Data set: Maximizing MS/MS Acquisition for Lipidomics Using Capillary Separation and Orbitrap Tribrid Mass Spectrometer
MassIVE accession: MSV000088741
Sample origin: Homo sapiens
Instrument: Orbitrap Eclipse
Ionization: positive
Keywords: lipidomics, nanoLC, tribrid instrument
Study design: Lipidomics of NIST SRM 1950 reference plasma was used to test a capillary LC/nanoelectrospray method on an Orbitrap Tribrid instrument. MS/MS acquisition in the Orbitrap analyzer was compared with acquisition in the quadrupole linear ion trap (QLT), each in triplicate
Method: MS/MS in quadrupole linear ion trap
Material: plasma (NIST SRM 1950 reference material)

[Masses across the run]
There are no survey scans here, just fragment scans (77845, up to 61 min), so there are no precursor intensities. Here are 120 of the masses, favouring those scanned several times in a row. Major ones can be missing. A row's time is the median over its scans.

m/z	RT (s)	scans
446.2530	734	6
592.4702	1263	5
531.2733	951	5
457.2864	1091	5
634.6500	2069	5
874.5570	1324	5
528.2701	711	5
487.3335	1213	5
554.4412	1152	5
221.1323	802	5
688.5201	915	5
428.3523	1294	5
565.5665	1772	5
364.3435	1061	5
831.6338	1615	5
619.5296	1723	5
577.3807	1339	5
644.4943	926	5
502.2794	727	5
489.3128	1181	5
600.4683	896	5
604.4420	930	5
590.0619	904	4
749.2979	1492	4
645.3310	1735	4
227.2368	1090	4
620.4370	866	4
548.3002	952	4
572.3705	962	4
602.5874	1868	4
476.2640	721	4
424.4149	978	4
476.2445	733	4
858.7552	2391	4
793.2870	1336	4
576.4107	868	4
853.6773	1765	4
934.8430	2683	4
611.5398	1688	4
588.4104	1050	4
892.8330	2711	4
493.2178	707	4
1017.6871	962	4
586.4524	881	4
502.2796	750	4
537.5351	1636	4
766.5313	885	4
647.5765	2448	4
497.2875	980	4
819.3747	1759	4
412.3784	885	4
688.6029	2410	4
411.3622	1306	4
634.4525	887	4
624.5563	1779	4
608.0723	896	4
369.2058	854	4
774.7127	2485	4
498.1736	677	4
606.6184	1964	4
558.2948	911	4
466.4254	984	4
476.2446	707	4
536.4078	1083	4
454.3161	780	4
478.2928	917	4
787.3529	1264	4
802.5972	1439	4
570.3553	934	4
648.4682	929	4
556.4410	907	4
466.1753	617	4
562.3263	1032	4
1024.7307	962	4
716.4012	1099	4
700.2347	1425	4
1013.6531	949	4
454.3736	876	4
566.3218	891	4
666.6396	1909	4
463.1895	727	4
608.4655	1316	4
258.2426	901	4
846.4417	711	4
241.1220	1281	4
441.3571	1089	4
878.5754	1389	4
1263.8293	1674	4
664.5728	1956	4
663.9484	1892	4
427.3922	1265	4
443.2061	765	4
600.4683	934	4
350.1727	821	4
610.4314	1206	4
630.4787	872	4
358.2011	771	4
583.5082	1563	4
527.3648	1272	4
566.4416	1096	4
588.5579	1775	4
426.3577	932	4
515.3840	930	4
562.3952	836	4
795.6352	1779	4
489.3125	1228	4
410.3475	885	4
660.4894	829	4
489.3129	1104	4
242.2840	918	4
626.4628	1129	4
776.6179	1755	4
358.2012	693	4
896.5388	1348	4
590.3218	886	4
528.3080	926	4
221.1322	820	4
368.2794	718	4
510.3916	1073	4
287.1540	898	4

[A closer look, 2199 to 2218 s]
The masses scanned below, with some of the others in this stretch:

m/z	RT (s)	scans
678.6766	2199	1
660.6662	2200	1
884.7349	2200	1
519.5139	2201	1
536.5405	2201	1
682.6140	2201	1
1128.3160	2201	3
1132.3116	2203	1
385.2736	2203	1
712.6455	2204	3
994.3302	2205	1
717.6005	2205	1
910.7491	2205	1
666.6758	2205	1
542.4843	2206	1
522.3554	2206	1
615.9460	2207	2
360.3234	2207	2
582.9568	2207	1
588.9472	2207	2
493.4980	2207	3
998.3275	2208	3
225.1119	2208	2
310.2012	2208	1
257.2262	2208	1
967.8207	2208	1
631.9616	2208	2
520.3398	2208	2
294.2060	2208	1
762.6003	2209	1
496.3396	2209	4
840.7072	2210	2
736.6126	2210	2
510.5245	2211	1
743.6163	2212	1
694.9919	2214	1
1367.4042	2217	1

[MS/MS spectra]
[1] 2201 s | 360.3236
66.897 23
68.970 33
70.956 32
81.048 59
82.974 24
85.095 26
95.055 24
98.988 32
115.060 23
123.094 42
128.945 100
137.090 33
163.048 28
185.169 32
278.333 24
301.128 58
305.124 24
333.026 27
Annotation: No confident formula. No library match.

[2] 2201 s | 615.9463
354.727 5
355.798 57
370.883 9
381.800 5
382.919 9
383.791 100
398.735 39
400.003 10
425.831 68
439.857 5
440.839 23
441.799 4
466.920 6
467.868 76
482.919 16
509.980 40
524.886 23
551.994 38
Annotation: Reads as inorganic or metal-containing ion.

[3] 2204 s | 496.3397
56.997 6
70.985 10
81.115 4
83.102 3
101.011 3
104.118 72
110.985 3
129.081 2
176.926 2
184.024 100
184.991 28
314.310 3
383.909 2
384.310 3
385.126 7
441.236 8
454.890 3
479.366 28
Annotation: Ion formula probably C24H51NO7P+. Much of the strong signal is not assigned to this ion.

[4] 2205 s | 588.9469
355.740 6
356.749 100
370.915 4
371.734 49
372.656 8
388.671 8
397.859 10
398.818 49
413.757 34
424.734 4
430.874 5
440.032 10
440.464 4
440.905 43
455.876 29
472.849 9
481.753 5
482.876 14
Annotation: Reads as inorganic or metal-containing ion.

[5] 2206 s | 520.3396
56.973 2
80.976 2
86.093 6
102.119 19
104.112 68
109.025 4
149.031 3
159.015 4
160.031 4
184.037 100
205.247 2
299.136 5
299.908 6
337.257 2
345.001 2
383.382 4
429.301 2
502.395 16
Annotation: The ion is C26H51NO7P+. This scan alone may not settle the call.

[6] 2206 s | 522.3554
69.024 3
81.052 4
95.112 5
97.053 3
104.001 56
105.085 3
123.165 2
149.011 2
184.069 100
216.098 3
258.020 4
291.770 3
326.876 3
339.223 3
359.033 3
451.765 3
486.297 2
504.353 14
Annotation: Ion formula probably C26H53NO7P+.

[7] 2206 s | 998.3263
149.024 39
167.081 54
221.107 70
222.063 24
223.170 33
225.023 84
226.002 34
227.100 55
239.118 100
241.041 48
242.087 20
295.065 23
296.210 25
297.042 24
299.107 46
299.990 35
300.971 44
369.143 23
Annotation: Reads as siloxane background ion. This scan alone may not settle the call.

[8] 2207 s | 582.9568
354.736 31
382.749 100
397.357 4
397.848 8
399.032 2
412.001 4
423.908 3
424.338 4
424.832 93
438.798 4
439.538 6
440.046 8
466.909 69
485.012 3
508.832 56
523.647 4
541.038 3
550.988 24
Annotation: Reads as inorganic or metal-containing ion.

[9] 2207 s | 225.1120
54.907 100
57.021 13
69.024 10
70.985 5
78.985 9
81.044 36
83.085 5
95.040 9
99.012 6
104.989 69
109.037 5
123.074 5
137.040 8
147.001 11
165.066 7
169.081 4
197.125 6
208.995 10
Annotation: The ion is C12H17O4+. This scan alone may not settle the call.

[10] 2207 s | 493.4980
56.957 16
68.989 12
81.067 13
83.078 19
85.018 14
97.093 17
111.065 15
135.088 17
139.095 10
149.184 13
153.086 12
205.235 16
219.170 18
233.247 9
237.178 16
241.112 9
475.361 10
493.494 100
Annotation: No confident formula. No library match.

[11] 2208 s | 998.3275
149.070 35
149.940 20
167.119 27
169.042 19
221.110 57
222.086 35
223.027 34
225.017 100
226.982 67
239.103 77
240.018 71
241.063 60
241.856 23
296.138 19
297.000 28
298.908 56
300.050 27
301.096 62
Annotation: Reads as siloxane background ion. This scan alone may not settle the call.

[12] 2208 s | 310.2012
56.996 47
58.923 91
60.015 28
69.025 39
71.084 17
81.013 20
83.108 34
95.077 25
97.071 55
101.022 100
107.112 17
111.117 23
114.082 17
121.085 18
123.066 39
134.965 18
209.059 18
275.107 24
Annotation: Ion formula probably C17H28NO4+. Much of the strong signal is not assigned to this ion.

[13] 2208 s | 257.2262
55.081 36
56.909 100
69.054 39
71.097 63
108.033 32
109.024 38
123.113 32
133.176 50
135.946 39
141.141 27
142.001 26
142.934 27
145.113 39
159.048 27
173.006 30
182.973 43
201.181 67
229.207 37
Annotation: No confident formula. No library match.

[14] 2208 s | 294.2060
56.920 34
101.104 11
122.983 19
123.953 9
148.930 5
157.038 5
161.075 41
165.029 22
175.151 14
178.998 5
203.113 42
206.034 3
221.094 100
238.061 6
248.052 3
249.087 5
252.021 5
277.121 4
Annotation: The ion is C17H28NO3+. This scan alone may not settle the call. Much of the strong signal is not assigned to this ion.

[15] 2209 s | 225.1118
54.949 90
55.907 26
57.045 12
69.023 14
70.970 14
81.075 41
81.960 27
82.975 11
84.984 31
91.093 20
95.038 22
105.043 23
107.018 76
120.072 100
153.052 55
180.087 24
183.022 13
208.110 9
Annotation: Ion formula probably C12H17O4+. This scan alone may not settle the call. Much of the strong signal is not assigned to this ion.

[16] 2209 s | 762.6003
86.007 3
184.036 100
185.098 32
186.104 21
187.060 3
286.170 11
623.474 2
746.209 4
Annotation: Tentatively the lipid PC 34:0 (C42H84NO8P, [M+H]+).

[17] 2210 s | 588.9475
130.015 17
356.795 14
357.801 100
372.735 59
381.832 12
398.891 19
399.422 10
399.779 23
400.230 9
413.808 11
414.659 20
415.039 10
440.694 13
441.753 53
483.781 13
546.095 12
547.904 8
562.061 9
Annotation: Reads as inorganic or metal-containing ion.

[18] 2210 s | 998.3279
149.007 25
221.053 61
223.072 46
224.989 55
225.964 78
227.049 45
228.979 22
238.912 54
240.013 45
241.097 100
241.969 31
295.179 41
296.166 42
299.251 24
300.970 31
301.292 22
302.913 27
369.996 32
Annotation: Reads as siloxane background ion. This scan alone may not settle the call.

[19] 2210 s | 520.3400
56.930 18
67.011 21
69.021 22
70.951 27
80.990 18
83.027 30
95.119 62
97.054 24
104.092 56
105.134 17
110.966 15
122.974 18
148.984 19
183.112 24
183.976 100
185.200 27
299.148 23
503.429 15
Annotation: The ion is C26H51NO7P+. This scan alone may not settle the call. Much of the strong signal is not assigned to this ion.

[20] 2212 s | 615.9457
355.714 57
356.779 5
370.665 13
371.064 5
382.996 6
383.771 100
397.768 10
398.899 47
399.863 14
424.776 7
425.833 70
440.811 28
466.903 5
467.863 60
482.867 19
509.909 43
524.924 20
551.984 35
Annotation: Reads as inorganic or metal-containing ion.

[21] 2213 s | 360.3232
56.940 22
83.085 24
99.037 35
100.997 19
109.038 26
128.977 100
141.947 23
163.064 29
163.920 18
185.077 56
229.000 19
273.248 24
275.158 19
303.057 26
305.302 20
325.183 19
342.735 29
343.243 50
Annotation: No confident formula. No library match.

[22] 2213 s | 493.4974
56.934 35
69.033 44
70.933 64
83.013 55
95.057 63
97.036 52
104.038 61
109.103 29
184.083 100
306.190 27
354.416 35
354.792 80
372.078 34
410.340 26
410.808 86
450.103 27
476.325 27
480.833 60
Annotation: No confident formula. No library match.

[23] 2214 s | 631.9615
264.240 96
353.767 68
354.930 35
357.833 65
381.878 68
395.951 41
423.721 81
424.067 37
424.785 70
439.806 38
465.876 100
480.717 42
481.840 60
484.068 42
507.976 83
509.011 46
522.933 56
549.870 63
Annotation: Reads as inorganic or metal-containing ion.

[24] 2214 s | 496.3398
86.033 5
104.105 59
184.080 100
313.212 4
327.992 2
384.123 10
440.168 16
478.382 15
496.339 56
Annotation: Ion formula probably C24H51NO7P+.

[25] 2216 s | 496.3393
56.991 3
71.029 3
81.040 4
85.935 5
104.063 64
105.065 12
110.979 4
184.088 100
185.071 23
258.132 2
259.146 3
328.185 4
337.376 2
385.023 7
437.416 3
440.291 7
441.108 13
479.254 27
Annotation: The ion is C24H51NO7P+. Likely class: Glycerophospholipids. This scan alone may not settle the call.

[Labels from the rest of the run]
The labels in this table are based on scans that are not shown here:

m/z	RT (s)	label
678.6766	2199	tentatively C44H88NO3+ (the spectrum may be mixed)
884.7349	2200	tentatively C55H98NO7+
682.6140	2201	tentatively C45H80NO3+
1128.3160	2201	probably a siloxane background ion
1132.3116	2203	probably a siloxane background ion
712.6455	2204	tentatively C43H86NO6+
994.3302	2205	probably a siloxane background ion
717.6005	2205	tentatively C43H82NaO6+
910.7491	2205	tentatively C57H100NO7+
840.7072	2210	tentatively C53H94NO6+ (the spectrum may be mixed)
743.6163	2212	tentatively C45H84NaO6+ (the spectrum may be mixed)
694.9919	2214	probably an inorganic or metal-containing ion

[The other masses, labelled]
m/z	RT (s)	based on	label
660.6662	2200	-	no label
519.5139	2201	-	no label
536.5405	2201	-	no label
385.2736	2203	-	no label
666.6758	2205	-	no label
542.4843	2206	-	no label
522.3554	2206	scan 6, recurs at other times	tentatively C26H53NO7P+ (perhaps background, or a peak's tail)
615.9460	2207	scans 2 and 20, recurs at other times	probably an inorganic or metal-containing ion (perhaps background, or a peak's tail)
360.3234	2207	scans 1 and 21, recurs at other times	no label (perhaps background, or a peak's tail)
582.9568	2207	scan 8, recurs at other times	probably an inorganic or metal-containing ion (perhaps background, or a peak's tail)
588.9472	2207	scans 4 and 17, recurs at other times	probably an inorganic or metal-containing ion (perhaps background, or a peak's tail)
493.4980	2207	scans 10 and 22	no label
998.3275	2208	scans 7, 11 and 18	probably a siloxane background ion
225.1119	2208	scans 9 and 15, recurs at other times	probably C12H17O4+ (perhaps background, or a peak's tail)
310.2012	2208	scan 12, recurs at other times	tentatively C17H28NO4+ (the spectrum may be mixed) (perhaps background, or a peak's tail)
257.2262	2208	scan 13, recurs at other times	no label (perhaps background, or a peak's tail)
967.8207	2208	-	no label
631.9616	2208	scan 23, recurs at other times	probably an inorganic or metal-containing ion (perhaps background, or a peak's tail)
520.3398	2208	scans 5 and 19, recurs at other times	probably C26H51NO7P+ (perhaps background, or a peak's tail)
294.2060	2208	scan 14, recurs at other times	probably C17H28NO3+ (the spectrum may be mixed) (perhaps background, or a peak's tail)
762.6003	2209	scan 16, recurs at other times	tentatively PC 34:0, C42H84NO8P [M+H]+ (perhaps background, or a peak's tail)
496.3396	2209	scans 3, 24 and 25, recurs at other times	tentatively C24H51NO7P+ (the spectrum may be mixed) (perhaps background, or a peak's tail)
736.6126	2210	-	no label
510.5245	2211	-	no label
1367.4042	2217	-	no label